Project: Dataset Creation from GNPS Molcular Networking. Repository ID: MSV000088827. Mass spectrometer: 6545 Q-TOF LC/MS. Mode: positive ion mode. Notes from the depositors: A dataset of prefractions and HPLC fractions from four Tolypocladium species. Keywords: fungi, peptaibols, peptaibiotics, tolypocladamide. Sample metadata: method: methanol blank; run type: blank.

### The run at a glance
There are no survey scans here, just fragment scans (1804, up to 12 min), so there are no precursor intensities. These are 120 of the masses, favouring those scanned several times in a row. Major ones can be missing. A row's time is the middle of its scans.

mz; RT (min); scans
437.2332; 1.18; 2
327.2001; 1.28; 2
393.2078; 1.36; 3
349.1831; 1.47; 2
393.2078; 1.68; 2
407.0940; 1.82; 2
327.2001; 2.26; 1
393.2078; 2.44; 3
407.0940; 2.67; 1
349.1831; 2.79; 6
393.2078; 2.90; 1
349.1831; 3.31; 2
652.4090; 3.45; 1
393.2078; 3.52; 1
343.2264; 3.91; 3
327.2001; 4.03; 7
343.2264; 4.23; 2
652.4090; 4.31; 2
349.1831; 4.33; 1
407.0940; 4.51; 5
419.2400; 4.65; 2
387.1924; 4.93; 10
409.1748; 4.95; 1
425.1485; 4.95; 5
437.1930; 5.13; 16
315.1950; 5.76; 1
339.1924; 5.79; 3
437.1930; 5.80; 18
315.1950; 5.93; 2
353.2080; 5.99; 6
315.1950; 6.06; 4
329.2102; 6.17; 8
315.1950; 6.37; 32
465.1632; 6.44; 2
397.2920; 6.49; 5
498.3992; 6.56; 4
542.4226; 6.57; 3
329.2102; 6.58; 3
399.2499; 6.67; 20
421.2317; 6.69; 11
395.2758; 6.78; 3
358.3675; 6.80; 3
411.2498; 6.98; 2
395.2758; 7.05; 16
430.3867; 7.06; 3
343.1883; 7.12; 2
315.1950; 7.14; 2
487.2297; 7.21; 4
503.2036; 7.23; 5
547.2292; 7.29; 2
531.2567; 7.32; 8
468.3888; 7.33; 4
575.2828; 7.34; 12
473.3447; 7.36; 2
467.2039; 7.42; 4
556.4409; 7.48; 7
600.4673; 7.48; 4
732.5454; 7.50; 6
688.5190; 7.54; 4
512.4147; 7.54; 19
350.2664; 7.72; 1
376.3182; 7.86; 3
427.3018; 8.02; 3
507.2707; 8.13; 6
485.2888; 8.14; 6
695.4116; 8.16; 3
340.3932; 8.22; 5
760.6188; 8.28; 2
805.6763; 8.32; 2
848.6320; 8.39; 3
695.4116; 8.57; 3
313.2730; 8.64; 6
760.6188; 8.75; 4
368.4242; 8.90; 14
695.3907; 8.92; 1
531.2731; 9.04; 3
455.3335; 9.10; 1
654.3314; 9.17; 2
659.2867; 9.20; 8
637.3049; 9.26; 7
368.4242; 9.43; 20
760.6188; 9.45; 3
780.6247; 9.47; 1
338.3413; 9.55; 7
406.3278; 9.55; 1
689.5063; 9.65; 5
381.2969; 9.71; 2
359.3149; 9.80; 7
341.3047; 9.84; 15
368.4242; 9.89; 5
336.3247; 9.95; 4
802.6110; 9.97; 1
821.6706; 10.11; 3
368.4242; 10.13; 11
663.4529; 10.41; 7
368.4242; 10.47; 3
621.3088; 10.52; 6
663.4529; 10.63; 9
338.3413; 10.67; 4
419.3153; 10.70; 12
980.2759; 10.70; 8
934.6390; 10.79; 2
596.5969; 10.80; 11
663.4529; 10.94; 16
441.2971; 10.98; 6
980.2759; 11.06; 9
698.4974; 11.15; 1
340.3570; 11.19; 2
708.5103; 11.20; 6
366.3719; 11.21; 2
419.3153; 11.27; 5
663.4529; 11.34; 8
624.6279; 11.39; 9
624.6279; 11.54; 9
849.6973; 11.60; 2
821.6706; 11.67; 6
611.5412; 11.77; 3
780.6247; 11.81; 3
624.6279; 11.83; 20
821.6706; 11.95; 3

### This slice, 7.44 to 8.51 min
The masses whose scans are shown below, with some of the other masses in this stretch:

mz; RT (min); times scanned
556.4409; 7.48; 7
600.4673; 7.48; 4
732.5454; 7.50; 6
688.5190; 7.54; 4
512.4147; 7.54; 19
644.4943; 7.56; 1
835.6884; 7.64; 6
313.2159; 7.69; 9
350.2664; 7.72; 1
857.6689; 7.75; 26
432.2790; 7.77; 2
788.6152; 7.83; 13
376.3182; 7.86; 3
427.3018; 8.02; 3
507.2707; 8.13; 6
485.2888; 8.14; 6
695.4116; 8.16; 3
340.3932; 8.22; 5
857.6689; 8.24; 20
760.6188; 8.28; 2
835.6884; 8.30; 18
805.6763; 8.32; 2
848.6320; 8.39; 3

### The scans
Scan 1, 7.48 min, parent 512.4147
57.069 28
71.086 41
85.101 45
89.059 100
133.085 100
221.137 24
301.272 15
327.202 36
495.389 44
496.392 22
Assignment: Composition C26H58NO8+; not identified further. Confidence 1.00. Likely class: Organooxygen compounds.
Annotated peaks:
- 495.389 C26H55O8+
- 327.202 C14H31O8+
- 221.137 C10H21O5+
- 133.085 C6H13O3+
- 89.059 C4H9O2+
- 85.101 C6H13+
- 71.086 C5H11+
- 57.069 C4H9+

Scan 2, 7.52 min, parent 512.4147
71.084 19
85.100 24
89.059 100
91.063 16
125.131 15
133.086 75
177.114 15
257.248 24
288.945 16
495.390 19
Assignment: Composition C26H58NO8+; not identified further. Confidence 0.99. Likely class: Organooxygen compounds.
Annotated peaks:
- 495.390 C26H55O8+
- 257.248 C16H33O2+
- 177.114 C11H15NO+•
- 133.086 C6H13O3+
- 125.131 C9H17+
- 89.059 C4H9O2+
- 85.100 C6H13+

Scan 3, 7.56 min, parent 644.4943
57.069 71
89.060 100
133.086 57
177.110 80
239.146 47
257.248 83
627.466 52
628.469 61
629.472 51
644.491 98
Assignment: Tentatively CCCCCCCCCCCCOCCOCCOCCOCCOCCOCCOCCOCCOCCOCCO or a related isomer (C32H66O11, [M+NH4]+). Confidence 0.69. Likely class: Organooxygen compounds.
Annotated peaks:
- 644.491 C32H70NO11+ (precursor)
- 627.466 C32H67O11+
- 257.248 C16H33O2+
- 133.086 C6H13O3+
- 89.060 C4H9O2+
- 57.069 C4H9+

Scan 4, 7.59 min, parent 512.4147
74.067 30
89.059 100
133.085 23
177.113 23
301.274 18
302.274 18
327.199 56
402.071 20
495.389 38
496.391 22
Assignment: Tentative composition C26H58NO8+.

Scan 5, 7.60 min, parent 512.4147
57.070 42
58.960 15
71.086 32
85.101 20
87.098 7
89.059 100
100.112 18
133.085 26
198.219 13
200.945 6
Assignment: Tentatively Dodecylheptaglycol, CCCCCCCCCCCCOCCOCCOCCOCCOCCOCCOCCO or a related isomer (C26H54O8, [M+NH4]+). Confidence 0.70.
Annotated peaks:
- 89.059 C4H9O2+
- 85.101 C6H13+
- 71.086 C5H11+
- 57.070 C4H9+

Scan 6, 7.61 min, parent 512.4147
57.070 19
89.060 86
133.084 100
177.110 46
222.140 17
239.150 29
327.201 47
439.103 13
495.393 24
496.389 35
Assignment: Composition C26H58NO8+; not identified further. This scan alone may not settle the call.

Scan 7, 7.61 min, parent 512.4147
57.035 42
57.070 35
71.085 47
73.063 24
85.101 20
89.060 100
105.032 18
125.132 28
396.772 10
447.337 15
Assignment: Ion C26H58NO8+, likely [M+NH4]+ of C26H54O8; structure open. Confidence 0.91. Likely class: Organooxygen compounds.
Structure candidates for C26H54O8 [M+NH4]+, most likely first:
- Dodecylheptaglycol, CCCCCCCCCCCCOCCOCCOCCOCCOCCOCCOCCO 0.53
- none of these 0.47
Annotated peaks:
- 125.132 C9H17+
- 89.060 C4H9O2+
- 85.101 C6H13+
- 71.085 C5H11+
- 57.070 C4H9+

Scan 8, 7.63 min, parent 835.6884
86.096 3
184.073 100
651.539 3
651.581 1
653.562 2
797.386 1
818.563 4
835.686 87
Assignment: Tentative composition C46H96N2O8P+. Confidence 0.75.
Annotated peaks:
- 835.686 C46H96N2O8P+ (precursor)
- 184.073 C5H15NO4P+

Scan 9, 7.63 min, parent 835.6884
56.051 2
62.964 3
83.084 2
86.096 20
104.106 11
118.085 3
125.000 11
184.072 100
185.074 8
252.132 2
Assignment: Composition C46H96N2O8P+; not identified further. Confidence 0.99. Likely class: Glycerophospholipids.
Annotated peaks:
- 184.072 C5H15NO4P+
- 125.000 C2H6O4P+
- 104.106 C5H14NO+
- 86.096 C5H12N+

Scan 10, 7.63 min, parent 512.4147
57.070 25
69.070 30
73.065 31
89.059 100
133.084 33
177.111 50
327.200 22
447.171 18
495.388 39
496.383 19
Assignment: Ion C26H58NO8+, likely [M+NH4]+ of C26H54O8; structure open. Confidence 0.74.
Structure candidates for C26H54O8 [M+NH4]+, most likely first:
- Dodecylheptaglycol, CCCCCCCCCCCCOCCOCCOCCOCCOCCOCCOCCO 0.38
- none of these 0.62
Annotated peaks:
- 496.383 C25H54NO8+
- 495.388 C26H55O8+
- 327.200 C14H31O8+
- 177.111 C8H17O4+
- 89.059 C4H9O2+
- 73.065 C4H9O+
- 69.070 C5H9+
- 57.070 C4H9+

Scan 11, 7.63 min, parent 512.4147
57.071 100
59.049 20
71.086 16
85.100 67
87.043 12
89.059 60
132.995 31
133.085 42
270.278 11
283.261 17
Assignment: Ion C26H58NO8+, likely [M+NH4]+ of C26H54O8; structure open. Confidence 0.90. Likely class: Organooxygen compounds.
Structure candidates for C26H54O8 [M+NH4]+, most likely first:
- Dodecylheptaglycol, CCCCCCCCCCCCOCCOCCOCCOCCOCCOCCOCCO 0.53
- none of these 0.47
Annotated peaks:
- 270.278 C17H36NO+
- 89.059 C4H9O2+
- 87.043 C4H7O2+
- 71.086 C5H11+
- 59.049 C3H7O+
- 57.071 C4H9+

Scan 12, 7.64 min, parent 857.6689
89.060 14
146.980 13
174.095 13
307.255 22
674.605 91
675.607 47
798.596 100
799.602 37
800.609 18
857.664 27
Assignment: Composition C46H95N2NaO8P+; not identified further. Confidence 0.94.
Annotated peaks:
- 857.664 C46H95N2NaO8P+ (precursor)
- 800.609 C43H88NNaO8P+
- 798.596 C43H86NNaO8P+

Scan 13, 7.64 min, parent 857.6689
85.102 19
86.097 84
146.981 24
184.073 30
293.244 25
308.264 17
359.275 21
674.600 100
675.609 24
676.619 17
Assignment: Composition C46H95N2NaO8P+; not identified further. This scan alone may not settle the call. Confidence 0.92.
Annotated peaks:
- 359.275 C27H35+
- 86.097 C5H12N+
- 85.102 C6H13+

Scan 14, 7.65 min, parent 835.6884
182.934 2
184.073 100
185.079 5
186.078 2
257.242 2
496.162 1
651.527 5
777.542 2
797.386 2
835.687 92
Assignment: Tentative composition C46H96N2O8P+. This scan alone may not settle the call. Confidence 0.74.
Annotated peaks:
- 835.687 C46H96N2O8P+ (precursor)
- 184.073 C5H15NO4P+

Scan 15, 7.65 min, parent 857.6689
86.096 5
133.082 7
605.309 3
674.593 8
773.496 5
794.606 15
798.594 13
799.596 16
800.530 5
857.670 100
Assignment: Composition C46H95N2NaO8P+; not identified further. This scan alone may not settle the call. Confidence 0.92.
Annotated peaks:
- 857.670 C46H95N2NaO8P+ (precursor)
- 799.596 C42H85N2NaO8P+
- 798.594 C43H86NNaO8P+
- 86.096 C5H12N+

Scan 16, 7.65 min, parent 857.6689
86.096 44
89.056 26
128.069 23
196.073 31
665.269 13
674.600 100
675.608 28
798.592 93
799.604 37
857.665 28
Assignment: Ion C46H95N2NaO8P+, likely [M+Na]+ of C46H95N2O8P; structure open. Confidence 0.74. Likely class: Glycerophospholipids. Another ion of the same compound would help confirm this.
Annotated peaks:
- 857.665 C46H95N2NaO8P+ (precursor)
- 86.096 C5H12N+

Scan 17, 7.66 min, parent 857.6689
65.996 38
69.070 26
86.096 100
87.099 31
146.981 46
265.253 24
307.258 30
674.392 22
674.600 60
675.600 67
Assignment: Composition C46H95N2NaO8P+; not identified further. This scan alone may not settle the call. Confidence 0.92.
Annotated peaks:
- 265.253 C18H33O+
- 86.096 C5H12N+
- 69.070 C5H9+
- 65.996 CHNNaO+

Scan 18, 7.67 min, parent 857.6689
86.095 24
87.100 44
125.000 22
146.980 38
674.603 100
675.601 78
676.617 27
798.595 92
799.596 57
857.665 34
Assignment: Composition C46H95N2NaO8P+; not identified further. This scan alone may not settle the call. Confidence 0.92.
Annotated peaks:
- 857.665 C46H95N2NaO8P+ (precursor)
- 799.596 C42H85N2NaO8P+
- 798.595 C43H86NNaO8P+

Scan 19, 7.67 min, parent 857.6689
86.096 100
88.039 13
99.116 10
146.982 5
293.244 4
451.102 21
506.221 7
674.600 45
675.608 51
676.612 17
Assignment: Composition C46H95N2NaO8P+; not identified further. This scan alone may not settle the call. Confidence 0.92.
Annotated peaks:
- 146.982 C2H5NaO4P+
- 88.039 C3H6NO2+
- 86.096 C5H12N+

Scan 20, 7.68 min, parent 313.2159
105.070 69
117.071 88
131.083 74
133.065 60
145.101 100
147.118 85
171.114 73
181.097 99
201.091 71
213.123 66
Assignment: Composition C21H29O2+; not identified further. Much of the strong signal is not assigned to this ion.

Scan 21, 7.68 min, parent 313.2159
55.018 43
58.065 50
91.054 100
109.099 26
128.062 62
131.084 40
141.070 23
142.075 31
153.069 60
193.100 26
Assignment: Ion C21H29O2+, likely [M+H]+ of C21H28O2; structure open. Confidence 0.78. Likely class: Steroids and steroid derivatives.
Structure candidates for C21H28O2 [M+H]+, most likely first:
- C#CC1CC2C3CCC4=CC(=O)CCC4C3CCC2(CC)C1O 0.10
- C#CC1CC2C3CCC4=C(C)C(=O)CCC4C3CCC2(C)C1O 0.09
- C#CCC12CCC(O)CC1=CCC1C3CCC(=O)C3(C)CCC12 0.07
- none of these 0.74
Annotated peaks:
- 153.069 C12H9+
- 141.070 C11H9+
- 131.084 C10H11+
- 128.062 C10H8+•
- 91.054 C7H7+
- 55.018 C3H3O+

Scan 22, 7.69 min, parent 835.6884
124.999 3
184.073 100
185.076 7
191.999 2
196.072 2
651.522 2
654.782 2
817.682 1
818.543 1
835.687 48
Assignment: Composition C46H96N2O8P+; not identified further. Confidence 0.99. Likely class: Glycerophospholipids.
Annotated peaks:
- 835.687 C46H96N2O8P+ (precursor)
- 184.073 C5H15NO4P+

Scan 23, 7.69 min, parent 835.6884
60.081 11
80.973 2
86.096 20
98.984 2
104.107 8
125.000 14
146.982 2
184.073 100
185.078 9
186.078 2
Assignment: Composition C46H96N2O8P+; not identified further. Confidence 0.99. Likely class: Glycerophospholipids.
Annotated peaks:
- 184.073 C5H15NO4P+
- 125.000 C2H6O4P+
- 104.107 C5H14NO+
- 86.096 C5H12N+
- 60.081 C3H10N+

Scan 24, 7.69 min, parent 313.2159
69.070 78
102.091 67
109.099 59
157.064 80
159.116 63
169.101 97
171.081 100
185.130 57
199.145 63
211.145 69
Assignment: Composition C21H29O2+; not identified further. Much of the strong signal is not assigned to this ion.

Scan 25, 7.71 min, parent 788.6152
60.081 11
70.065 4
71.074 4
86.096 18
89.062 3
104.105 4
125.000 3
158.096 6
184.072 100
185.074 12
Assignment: Fragments are those of a phosphatidylcholine. Mass fits PC 36:1, C44H86NO8P, as [M+H]+.
Annotated peaks:
- 184.072 C5H15NO4P+
- 158.096 C11H12N+
- 86.096 C5H12N+
- 70.065 C4H8N+
- 60.081 C3H10N+

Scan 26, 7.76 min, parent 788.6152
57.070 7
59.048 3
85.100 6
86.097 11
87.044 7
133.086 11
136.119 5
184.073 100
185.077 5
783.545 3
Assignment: Lipid: PC 36:1 (C44H86NO8P, [M+H]+). Sum composition; the individual chains are not resolved.
Annotated peaks:
- 184.073 C5H15NO4P+
- 87.044 C4H7O2+
- 86.097 C5H12N+
- 57.070 C4H9+

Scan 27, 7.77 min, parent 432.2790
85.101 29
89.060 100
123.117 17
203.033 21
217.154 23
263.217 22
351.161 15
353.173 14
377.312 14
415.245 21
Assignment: Tentative composition C18H42NO10+. This scan alone may not settle the call.

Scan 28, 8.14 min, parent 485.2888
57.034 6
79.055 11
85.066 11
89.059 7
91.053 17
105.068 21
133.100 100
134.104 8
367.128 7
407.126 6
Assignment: Tentatively CCCc1ccc(C2OC(C(O)CO)C3OC(c4ccc(CCC)cc4)OC(CCC)C3O2)cc1 (C29H40O6, [M+H]+). Confidence 0.69. Likely class: Benzene and substituted derivatives. This scan alone may not settle the call.
Structure candidates for C29H40O6 [M+H]+, most likely first:
- CCCc1ccc(C2OC(C(O)CO)C3OC(c4ccc(CCC)cc4)OC(CCC)C3O2)cc1 0.69
- none of these 0.31
Annotated peaks:
- 133.100 C10H13+
- 91.053 C7H7+
- 57.034 C3H5O+

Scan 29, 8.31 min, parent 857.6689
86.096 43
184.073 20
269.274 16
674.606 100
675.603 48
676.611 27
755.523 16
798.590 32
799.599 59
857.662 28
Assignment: Composition C46H95N2NaO8P+; not identified further. Confidence 0.94.
Annotated peaks:
- 857.662 C46H95N2NaO8P+ (precursor)
- 86.096 C5H12N+

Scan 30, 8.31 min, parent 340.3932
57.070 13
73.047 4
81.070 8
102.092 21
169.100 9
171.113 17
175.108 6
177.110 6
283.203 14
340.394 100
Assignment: Composition C23H50N+; not identified further. This scan alone may not settle the call.

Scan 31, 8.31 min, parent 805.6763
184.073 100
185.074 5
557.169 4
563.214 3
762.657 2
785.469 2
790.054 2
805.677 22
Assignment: Tentative composition C45H94N2O7P+. Confidence 0.75.
Annotated peaks:
- 805.677 C45H94N2O7P+ (precursor)
- 184.073 C5H15NO4P+

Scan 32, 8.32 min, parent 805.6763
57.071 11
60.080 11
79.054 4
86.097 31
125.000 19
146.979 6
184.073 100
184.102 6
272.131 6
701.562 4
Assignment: Tentative composition C45H94N2O7P+. Confidence 0.74.
Annotated peaks:
- 184.073 C5H15NO4P+
- 125.000 C2H6O4P+
- 86.097 C5H12N+
- 60.080 C3H10N+

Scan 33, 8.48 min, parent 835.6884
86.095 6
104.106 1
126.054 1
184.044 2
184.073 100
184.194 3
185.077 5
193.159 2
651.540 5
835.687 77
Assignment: Composition C46H96N2O8P+; not identified further. Confidence 0.99. Likely class: Glycerophospholipids.
Annotated peaks:
- 835.687 C46H96N2O8P+ (precursor)
- 651.540 C35H76N2O6P+
- 184.073 C5H15NO4P+

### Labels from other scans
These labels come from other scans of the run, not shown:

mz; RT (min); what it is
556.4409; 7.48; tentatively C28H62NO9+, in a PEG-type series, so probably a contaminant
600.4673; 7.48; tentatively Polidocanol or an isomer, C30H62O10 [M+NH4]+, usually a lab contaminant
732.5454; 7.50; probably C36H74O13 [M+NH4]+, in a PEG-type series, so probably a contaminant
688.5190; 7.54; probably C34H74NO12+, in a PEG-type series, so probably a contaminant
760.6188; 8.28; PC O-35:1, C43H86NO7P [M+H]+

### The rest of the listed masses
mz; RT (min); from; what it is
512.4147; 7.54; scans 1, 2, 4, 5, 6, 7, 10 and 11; tentatively Dodecylheptaglycol or an isomer, C26H54O8 [M+NH4]+, usually a lab contaminant
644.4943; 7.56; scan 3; tentatively CCCCCCCCCCCCOCCOCCOCCOCCOCCOCCOCCOCCOCCOCCO or an isomer, C32H66O11 [M+NH4]+, usually a lab contaminant
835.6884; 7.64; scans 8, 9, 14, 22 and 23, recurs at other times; tentatively C46H96N2O8P+ (perhaps background, or a peak's tail)
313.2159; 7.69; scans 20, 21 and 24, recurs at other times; probably C21H28O2 [M+H]+ (perhaps background, or a peak's tail)
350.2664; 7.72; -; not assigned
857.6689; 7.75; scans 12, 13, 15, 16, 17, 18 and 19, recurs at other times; probably C46H95N2O8P [M+Na]+ (perhaps background, or a peak's tail)
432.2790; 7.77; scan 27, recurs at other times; tentatively C18H42NO10+ (perhaps background, or a peak's tail)
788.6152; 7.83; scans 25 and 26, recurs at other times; PC 36:1, C44H86NO8P [M+H]+ (perhaps background, or a peak's tail)
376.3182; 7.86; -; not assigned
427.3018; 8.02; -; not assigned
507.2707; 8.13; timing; probably [M+Na]+ of the molecule that gives 485.2888 (C29H40O6)
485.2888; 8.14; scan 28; tentatively CCCc1ccc(C2OC(C(O)CO)C3OC(c4ccc(CCC)cc4)OC(CCC)C3O2)cc1, C29H40O6 [M+H]+
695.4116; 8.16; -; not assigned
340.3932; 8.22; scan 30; probably C23H50N+
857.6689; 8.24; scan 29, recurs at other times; C46H95N2NaO8P+ (perhaps background, or a peak's tail)
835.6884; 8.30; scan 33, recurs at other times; C46H96N2O8P+ (perhaps background, or a peak's tail)
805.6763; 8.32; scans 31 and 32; tentatively C45H94N2O7P+
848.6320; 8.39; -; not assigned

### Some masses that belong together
- At 8.14 min, 2 masses probably come from one molecule, tentatively CCCc1ccc(C2OC(C(O)CO)C3OC(c4ccc(CCC)cc4)OC(CCC)C3O2)cc1 (C29H40O6): 485.2888 [M+H]+ and 507.2707 [M+Na]+.